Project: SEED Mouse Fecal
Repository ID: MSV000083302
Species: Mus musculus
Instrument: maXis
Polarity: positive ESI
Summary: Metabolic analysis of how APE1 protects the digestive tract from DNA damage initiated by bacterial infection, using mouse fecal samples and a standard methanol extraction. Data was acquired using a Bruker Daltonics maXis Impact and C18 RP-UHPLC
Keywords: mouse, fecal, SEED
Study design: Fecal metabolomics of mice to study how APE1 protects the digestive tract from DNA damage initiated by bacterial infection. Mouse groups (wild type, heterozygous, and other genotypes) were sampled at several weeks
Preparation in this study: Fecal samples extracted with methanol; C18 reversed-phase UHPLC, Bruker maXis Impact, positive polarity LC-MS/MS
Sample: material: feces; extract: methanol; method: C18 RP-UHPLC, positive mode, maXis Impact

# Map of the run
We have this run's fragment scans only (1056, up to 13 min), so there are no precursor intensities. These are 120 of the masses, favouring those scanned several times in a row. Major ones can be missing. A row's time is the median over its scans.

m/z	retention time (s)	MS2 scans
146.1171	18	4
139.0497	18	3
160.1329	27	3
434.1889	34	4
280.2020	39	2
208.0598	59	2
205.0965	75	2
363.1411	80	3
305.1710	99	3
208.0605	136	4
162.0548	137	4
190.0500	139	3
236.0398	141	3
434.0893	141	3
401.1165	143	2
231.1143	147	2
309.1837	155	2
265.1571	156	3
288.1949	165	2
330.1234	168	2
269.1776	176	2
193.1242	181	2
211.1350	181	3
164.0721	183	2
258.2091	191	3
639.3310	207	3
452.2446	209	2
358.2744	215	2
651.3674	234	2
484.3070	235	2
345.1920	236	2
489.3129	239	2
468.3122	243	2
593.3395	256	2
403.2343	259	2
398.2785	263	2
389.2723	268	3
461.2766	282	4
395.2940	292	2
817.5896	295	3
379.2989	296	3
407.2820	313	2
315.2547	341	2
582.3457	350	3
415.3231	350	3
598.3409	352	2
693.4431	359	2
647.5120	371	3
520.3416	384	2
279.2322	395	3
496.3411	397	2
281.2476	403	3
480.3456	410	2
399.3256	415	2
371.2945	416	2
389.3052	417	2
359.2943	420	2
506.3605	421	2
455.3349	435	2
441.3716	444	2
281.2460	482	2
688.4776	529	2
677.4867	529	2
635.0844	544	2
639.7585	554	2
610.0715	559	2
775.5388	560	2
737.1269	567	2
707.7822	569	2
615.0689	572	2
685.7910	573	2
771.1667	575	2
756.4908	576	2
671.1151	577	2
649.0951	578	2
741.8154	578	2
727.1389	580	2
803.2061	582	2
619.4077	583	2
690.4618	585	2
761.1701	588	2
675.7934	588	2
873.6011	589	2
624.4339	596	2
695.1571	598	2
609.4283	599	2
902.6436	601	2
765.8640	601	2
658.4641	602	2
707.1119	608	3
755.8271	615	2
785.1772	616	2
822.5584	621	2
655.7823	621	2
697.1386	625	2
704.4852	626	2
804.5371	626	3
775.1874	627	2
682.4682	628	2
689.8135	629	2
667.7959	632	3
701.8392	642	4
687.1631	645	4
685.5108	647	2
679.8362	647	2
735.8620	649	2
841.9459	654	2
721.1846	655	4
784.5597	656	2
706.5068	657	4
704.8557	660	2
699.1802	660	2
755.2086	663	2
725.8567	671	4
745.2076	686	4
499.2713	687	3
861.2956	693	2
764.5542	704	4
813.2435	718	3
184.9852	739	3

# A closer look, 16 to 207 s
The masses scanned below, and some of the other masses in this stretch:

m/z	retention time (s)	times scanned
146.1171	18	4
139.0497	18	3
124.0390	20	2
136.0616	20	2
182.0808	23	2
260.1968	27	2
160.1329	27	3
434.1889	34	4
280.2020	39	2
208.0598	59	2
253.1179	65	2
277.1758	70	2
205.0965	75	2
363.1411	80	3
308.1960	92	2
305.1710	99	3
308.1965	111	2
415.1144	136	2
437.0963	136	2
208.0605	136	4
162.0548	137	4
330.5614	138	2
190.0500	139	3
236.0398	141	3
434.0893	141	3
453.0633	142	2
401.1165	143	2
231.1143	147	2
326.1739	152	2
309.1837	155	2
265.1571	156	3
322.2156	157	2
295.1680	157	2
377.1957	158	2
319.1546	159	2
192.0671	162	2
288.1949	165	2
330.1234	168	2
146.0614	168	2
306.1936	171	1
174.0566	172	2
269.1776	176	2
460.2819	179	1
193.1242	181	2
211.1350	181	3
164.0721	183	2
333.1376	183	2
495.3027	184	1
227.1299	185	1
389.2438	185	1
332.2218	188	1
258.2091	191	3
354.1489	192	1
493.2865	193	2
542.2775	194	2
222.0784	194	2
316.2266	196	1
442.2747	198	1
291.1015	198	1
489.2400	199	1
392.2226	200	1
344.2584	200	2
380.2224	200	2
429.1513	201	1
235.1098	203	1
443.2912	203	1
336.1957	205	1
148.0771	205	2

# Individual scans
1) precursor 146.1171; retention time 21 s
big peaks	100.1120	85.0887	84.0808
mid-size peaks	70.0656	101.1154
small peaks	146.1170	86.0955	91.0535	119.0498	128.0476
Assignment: Peaks explained: 100.1120 C6H14N+, 84.0808 C5H10N+, 70.0656 C4H8N+. Ion formula C7H16NO2+; adduct and structure open.

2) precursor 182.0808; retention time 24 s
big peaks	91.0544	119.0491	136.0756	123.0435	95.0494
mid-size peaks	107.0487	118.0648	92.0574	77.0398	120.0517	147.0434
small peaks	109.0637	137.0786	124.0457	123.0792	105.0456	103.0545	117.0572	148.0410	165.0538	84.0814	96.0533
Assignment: Best structure, with high confidence: Tyrosine, NC(Cc1ccc(O)cc1)C(=O)O (C9H11NO3, [M+H]+). Likely class: Carboxylic acids and derivatives.
Ranked candidates for C9H11NO3 [M+H]+: Tyrosine, NC(Cc1ccc(O)cc1)C(=O)O (0.90); none of these (0.10)

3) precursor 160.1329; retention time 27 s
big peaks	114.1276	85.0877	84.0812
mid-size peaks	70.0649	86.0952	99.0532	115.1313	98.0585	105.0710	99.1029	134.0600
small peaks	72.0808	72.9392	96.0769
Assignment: Peaks explained: 114.1276 C7H16N+, 84.0812 C5H10N+, 70.0649 C4H8N+. Ion formula C8H18NO2+; adduct and structure open.

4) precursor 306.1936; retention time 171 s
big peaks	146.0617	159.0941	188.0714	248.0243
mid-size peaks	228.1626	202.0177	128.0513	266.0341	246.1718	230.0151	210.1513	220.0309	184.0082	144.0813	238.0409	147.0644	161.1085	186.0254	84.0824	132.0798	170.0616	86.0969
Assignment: Mass differences fit C2H4O2 to 246.1718. Ion formula C14H28NO6+; adduct and structure open. This scan alone may not settle the call. Some main peaks are unassigned, so the spectrum may be mixed.

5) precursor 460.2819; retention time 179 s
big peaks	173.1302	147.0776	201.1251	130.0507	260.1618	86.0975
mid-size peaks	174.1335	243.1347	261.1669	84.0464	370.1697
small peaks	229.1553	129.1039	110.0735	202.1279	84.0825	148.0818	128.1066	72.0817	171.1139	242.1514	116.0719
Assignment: Ion C20H38N5O7+, likely [M+H]+ of C20H37N5O7; structure open. This scan alone may not settle the call.

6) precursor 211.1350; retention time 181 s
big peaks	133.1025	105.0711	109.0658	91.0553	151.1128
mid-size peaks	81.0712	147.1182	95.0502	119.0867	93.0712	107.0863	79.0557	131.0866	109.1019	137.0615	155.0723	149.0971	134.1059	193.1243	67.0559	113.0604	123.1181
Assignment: Mass differences fit C2H4O2 to 151.1128, CH2O2 + H2O to 147.1182. Ion C12H19O3+, likely [M+H]+ of C12H18O3; structure open. This scan alone may not settle the call.
Ranked candidates for C12H18O3 [M+H]+: Jasmonic acid, CCC=CCC1C(=O)CCC1CC(=O)O (0.15); none of these (0.85)

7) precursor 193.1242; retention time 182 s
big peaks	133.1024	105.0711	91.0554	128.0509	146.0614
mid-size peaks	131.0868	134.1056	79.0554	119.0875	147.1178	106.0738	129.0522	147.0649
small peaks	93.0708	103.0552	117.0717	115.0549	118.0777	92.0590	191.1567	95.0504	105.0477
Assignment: Comes out with scan 6, and together they fit one molecule, C12H18O3, as [M+H]+ there and [M+H-H2O]+ here. The ion is then C12H17O2+.

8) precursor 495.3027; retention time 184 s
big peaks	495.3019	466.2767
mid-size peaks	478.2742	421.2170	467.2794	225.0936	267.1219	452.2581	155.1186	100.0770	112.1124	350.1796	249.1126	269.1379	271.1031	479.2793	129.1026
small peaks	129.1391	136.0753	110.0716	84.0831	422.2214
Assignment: Mass differences fit NH3 to 478.2742. Ion C28H39N4O4+, likely [M+H]+ of C28H38N4O4; structure open. This scan alone may not settle the call.
Ranked candidates for C28H38N4O4 [M+H]+: O=C1CC2NCCCNCCCCN(CCCN1)C(=O)CCc1ccc(O)c(c1)Oc1ccc2cc1 (in silico) (0.10); none of these (0.90)

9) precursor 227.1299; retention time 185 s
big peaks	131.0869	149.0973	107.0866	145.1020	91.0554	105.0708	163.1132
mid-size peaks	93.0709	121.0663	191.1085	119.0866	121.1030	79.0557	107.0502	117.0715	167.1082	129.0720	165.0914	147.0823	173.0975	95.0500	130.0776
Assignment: Mass differences fit 2 H2O to 191.1085, 3 H2O to 173.0975, C2H4O2 to 167.1082, CH2O2 + H2O to 163.1132. Fragment formulas: 149.0973 C10H13O+, 145.1020 C11H13+, 131.0869 C10H11+, 107.0866 C8H11+. [M+H]+ of C12H18O4; best candidate, uncertain: 12-hydroxyjasmonic acid, O=C(O)CC1CCC(=O)C1CC=CCCO.
Ranked candidates for C12H18O4 [M+H]+: 12-hydroxyjasmonic acid, O=C(O)CC1CCC(=O)C1CC=CCCO (0.54); 4'-hydroxyjasmonic acid, CC(O)C=CCC1C(=O)CCC1CC(=O)O (0.07); 8-hydroxyjasmonic acid, CCC=CC(O)C1C(=O)CCC1CC(=O)O (0.03); none of these (0.36)

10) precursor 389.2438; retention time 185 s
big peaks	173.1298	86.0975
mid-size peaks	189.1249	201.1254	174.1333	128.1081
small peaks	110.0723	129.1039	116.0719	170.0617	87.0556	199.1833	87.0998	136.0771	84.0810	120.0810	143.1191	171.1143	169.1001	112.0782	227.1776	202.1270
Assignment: Assigned product ions: 189.1249 C8H17N2O3+, 173.1298 C8H17N2O2+, 128.1081 C7H14NO+, 86.0975 C5H12N+. Ion formula probably C17H33N4O6+.

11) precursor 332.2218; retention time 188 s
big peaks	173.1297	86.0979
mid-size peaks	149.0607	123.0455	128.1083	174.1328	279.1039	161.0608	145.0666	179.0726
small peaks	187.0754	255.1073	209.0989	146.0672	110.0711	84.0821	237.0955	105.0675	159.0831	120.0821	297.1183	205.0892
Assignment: Fragments: 173.1297 C8H17N2O2+, 86.0979 C5H12N+. Ion formula probably C15H30N3O5+.
Ranked candidates for C15H29N3O5 [M+H]+: Ser-Leu-Leu, CC(C)CC(NC(=O)C(CC(C)C)NC(=O)C(N)CO)C(=O)O (0.15); Ser-Ile-Ile, CCC(C)C(NC(=O)C(NC(=O)C(N)CO)C(C)CC)C(=O)O (0.04); Thr-Val-Leu, CC(C)CC(NC(=O)C(NC(=O)C(N)C(C)O)C(C)C)C(=O)O (0.04); Ser-Ile-Leu, CCC(C)C(NC(=O)C(N)CO)C(=O)NC(CC(C)C)C(=O)O (0.04); Ser-Leu-Ile, CCC(C)C(NC(=O)C(CC(C)C)NC(=O)C(N)CO)C(=O)O (0.03); none of these (0.70)

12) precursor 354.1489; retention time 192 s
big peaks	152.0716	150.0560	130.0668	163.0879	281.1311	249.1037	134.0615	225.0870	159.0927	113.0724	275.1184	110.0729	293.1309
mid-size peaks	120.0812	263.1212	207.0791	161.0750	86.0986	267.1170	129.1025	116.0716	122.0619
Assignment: Peaks explained: 163.0879 C9H11N2O+, 152.0716 C8H10NO2+, 150.0560 C8H8NO2+, 130.0668 C9H8N+. Ion C19H20N3O4+, likely [M+H]+ of C19H19N3O4; structure open.
Ranked candidates for C19H19N3O4 [M+H]+: Cc1ncc(CO)c(C2NC(C(=O)O)Cc3c2[nH]c2ccccc32)c1O (0.46); Cc1ncc(CO)c(C=NC(Cc2c[nH]c3ccccc23)C(=O)O)c1O (0.09); O=C(O)C1=CC(=CC=NC(Cc2c[nH]c3ccccc23)C(=O)O)CCN1 (0.03); none of these (0.42)

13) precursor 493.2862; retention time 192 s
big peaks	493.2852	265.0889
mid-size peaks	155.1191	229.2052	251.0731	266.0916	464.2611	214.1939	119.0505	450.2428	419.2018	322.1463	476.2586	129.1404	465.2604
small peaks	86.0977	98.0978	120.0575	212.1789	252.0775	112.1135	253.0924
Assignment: Ion C28H37N4O4+, likely [M+H]+ of C28H36N4O4; structure open. This scan alone may not settle the call.
Ranked candidates for C28H36N4O4 [M+H]+: O=C1C2c3cc(ccc3OC2c2ccc(O)cc2)C2CC(O)=NCCCN1CCCCNCCCN2 (0.28); O=C1CC2NCCCNCCCCN(CCCN1)C(=O)C=Cc1ccc(O)c(c1)Oc1ccc2cc1 (0.10); O=C1CC2NCCCNCCCCN(CCCN1)C(=O)C1c3c(cccc32)OC1c1ccc(O)cc1 (0.09); O=C1CC2NCCCCNCCCN(CCCN1)C(=O)C1c3cc2ccc3OC1c1ccc(O)cc1 (0.05); none of these (0.48)

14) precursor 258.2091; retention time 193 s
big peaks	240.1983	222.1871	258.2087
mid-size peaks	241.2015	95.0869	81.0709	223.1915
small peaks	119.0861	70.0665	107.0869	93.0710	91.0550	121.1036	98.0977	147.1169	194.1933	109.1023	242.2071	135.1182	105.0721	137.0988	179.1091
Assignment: Mass differences fit H2O to 240.1983, 2 H2O to 222.1871. Ion formula probably C14H28NO3+. This scan alone may not settle the call.

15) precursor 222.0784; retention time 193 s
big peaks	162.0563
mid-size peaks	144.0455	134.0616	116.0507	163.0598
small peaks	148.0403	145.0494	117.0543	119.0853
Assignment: Mass differences fit C2H4O2 to 162.0563. Ion C11H12NO4+, likely [M+H]+ of C11H11NO4; structure open. Likely class: Indoles and derivatives. This scan alone may not settle the call.
Ranked candidates for C11H11NO4 [M+H]+: 3,5-dihydroxy-3-(2-oxopropyl)-1H-indol-2-one, CC(=O)CC1(O)C(=O)Nc2ccc(O)cc21 (0.17); Methyl 5-hydroxyoxindole-3-acetate, COC(=O)CC1C(=O)Nc2ccc(O)cc21 (0.13); (7-hydroxy-2-oxo-3,4-dihydro-1H-quinolin-3-yl) acetate, CC(=O)OC1Cc2ccc(O)cc2NC1=O (0.03); none of these (0.67)

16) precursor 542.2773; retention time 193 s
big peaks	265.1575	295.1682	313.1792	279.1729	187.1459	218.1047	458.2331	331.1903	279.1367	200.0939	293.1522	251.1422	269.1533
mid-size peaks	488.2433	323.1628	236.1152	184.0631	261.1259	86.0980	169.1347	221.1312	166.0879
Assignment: Mass differences fit 3 H2O to 488.2433. Ion C25H40N3O10+, likely [M+H]+ of C25H39N3O10; structure open. This scan alone may not settle the call.
Ranked candidates for C25H39N3O10 [M+H]+: CC(C)CC(NC(=O)C(NCC(=O)C(O)C(O)C(O)CO)C(C)O)C(=O)NC(Cc1ccccc1)C(=O)O (in silico) (0.13); none of these (0.87)

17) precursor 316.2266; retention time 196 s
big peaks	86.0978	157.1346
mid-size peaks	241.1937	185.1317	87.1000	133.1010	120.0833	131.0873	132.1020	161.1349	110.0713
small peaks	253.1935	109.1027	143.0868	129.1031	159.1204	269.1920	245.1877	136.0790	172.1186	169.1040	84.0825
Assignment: Mass differences fit C2H5NO2 to 241.1937. Ion C15H30N3O4+, likely [M+H]+ of C15H29N3O4; structure open. This scan alone may not settle the call.

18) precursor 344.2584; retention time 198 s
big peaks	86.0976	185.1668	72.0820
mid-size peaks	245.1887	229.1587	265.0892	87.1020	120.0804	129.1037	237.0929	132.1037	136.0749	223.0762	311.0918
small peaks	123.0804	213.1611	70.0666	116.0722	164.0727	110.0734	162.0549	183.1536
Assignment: Fragment formulas: 185.1668 C10H21N2O+, 86.0976 C5H12N+, 72.0820 C4H10N+. Ion C17H34N3O4+, likely [M+H]+ of C17H33N3O4; structure open.

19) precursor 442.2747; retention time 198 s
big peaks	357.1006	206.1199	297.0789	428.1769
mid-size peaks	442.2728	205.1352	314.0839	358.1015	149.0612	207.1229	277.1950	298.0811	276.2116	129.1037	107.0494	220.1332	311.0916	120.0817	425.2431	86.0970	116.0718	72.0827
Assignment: Ion formula probably C25H36N3O4+. This scan alone may not settle the call. Some main peaks are unassigned, so the spectrum may be mixed.

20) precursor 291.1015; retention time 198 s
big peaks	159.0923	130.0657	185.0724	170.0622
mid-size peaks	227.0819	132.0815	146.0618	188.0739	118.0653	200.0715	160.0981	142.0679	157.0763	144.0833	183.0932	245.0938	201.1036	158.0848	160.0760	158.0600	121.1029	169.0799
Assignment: [M+H]+ of C14H14N2O5; best candidate, uncertain: Malonyltryptophan, O=C(O)CC(=O)NC(Cc1c[nH]c2ccccc12)C(=O)O. This scan alone may not settle the call.
Ranked candidates for C14H14N2O5 [M+H]+: Malonyltryptophan, O=C(O)CC(=O)NC(Cc1c[nH]c2ccccc12)C(=O)O (0.52); none of these (0.48)

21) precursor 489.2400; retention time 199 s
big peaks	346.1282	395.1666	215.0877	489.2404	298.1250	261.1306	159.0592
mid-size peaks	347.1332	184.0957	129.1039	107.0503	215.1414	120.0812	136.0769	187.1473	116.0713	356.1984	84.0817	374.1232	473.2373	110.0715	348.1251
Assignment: Ion formula probably C21H37N4O7S+. The call may need more than this one scan.

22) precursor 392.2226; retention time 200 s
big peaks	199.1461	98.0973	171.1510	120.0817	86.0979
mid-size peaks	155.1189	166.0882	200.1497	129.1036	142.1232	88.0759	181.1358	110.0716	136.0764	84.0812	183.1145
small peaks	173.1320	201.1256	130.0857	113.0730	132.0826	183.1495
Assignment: Fragments: 171.1510 C9H19N2O+, 120.0817 C8H10N+, 98.0973 C6H12N+, 86.0979 C5H12N+. Ion formula probably C20H30N3O5+.

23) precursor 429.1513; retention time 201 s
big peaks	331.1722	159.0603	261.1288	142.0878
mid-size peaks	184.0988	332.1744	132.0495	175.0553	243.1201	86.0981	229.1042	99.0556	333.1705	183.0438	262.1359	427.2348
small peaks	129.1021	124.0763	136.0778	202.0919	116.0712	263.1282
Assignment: Mass differences fit H3PO4 to 331.1722. Ion C15H30N2O8PS+, likely [M+H]+ of C15H29N2O8PS; structure open. This scan alone may not settle the call.
Ranked candidates for C15H29N2O8PS [M+H]+: butanoyl-4'-phosphopantetheine, CCCC(=O)SCCNC(=O)CCNC(=O)C(O)C(C)(C)COP(=O)(O)O (0.38); none of these (0.62)

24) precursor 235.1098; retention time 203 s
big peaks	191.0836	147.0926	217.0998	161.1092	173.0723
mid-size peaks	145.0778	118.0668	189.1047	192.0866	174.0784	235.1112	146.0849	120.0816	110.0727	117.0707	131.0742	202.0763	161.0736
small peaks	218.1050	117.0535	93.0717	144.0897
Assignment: Mass differences fit H2O to 217.0998, CH2O2 to 189.1047, C2H2O3 to 161.1092. Assigned ions: 217.0998 C12H13N2O2+, 191.0836 C10H11N2O2+, 173.0723 C10H9N2O+, 161.1092 C10H13N2+, 147.0926 C9H11N2+, 145.0778 C9H9N2+. [M+H]+ of C12H14N2O3; best candidate, uncertain: 4-(2-hydroxyethyl)-6,7-dimethyl-1H-quinoxaline-2,3-dione, Cc1cc2[nH]c(=O)c(=O)n(CCO)c2cc1C.
Ranked candidates for C12H14N2O3 [M+H]+: 4-(2-hydroxyethyl)-6,7-dimethyl-1H-quinoxaline-2,3-dione, Cc1cc2[nH]c(=O)c(=O)n(CCO)c2cc1C (0.58); none of these (0.42)

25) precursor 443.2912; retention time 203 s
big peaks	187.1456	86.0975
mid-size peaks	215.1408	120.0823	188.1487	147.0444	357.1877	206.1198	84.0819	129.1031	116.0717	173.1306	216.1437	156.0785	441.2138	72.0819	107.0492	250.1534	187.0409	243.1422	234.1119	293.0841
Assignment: Fragment formulas: 187.1456 C9H19N2O2+, 86.0975 C5H12N+. Ion formula probably C21H39N4O6+.

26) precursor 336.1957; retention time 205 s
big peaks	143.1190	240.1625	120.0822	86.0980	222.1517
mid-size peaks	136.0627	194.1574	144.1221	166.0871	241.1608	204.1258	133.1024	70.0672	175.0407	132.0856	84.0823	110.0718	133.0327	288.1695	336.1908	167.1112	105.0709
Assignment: Fragments: 222.1517 C13H20NO2+, 166.0871 C9H12NO2+, 143.1190 C7H15N2O+, 133.1024 C10H13+, 120.0822 C8H10N+, 86.0980 C5H12N+. Ion C17H26N3O4+, likely [M+H]+ of C17H25N3O4; structure open.
Ranked candidates for C17H25N3O4 [M+H]+: Gly-Leu-Phe, CC(C)CC(NC(=O)CN)C(=O)NC(Cc1ccccc1)C(=O)O (0.08); Leu-Gly-Phe, CC(C)CC(N)C(=O)NCC(=O)NC(Cc1ccccc1)C(=O)O (0.07); none of these (0.85)

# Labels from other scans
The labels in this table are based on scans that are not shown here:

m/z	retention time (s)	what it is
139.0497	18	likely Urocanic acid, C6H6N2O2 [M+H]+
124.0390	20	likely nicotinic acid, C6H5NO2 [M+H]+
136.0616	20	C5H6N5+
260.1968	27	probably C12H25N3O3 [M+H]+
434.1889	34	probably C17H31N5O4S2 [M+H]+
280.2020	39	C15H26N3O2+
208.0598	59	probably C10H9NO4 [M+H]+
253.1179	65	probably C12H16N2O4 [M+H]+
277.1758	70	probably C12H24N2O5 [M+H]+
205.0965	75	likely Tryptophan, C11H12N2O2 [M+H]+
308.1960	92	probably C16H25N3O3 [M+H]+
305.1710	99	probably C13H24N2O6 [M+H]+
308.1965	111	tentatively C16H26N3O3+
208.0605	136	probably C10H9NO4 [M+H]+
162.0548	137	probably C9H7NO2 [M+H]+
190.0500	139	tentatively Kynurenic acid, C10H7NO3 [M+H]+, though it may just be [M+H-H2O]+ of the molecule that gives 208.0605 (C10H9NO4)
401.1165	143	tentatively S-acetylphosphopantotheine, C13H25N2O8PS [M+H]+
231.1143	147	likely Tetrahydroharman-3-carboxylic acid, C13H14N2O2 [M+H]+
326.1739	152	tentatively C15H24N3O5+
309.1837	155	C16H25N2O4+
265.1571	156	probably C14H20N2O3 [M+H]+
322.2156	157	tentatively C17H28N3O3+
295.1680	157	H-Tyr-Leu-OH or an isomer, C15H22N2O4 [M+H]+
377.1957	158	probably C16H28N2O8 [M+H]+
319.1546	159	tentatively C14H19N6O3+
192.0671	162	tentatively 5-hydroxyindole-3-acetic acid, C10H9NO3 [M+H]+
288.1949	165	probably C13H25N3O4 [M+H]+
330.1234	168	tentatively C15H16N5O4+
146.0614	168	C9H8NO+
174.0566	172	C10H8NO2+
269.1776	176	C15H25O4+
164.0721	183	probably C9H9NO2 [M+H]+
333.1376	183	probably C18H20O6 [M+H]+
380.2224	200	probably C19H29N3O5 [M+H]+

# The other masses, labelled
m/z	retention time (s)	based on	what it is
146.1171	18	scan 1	C7H16NO2+
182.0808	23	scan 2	Tyrosine, C9H11NO3 [M+H]+
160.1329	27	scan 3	C8H18NO2+
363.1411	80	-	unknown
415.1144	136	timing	probably [2M+H]+ of the molecule that gives 208.0605 (C10H9NO4)
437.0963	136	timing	probably [2M+Na]+ of the molecule that gives 208.0605 (C10H9NO4)
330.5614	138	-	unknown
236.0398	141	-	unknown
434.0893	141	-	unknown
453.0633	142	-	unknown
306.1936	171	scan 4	probably C14H28NO6+ (the spectrum may be mixed)
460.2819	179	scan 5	probably C20H37N5O7 [M+H]+
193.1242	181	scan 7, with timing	probably [M+H-H2O]+ of the molecule that gives 211.1350 (C12H18O3)
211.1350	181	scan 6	probably C12H18O3 [M+H]+
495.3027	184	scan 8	probably C28H38N4O4 [M+H]+
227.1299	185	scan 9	tentatively 12-hydroxyjasmonic acid, C12H18O4 [M+H]+
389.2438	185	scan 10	tentatively C17H33N4O6+
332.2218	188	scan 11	tentatively C15H30N3O5+
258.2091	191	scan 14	tentatively C14H28NO3+
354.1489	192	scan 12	probably C19H19N3O4 [M+H]+
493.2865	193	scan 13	probably C28H36N4O4 [M+H]+
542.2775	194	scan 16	probably C25H39N3O10 [M+H]+
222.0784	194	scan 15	probably C11H11NO4 [M+H]+
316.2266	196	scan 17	probably C15H29N3O4 [M+H]+
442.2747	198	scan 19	tentatively C25H36N3O4+ (the spectrum may be mixed)
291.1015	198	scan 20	tentatively Malonyltryptophan, C14H14N2O5 [M+H]+
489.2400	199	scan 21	tentatively C21H37N4O7S+
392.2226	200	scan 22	tentatively C20H30N3O5+
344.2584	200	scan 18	probably C17H33N3O4 [M+H]+
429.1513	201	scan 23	probably C15H29N2O8PS [M+H]+
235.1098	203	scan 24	tentatively 4-(2-hydroxyethyl)-6,7-dimethyl-1H-quinoxaline-2,3-dione, C12H14N2O3 [M+H]+
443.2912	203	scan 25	tentatively C21H39N4O6+
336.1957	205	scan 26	probably C17H25N3O4 [M+H]+
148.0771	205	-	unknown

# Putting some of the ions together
- At 136 s, 3 masses probably come from one molecule, C10H9NO4: 208.0605 [M+H]+, 415.1144 [2M+H]+ and 437.0963 [2M+Na]+.
- At 181 s, 2 masses probably come from one molecule, C12H18O3: 211.1350 [M+H]+ and 193.1242 [M+H-H2O]+.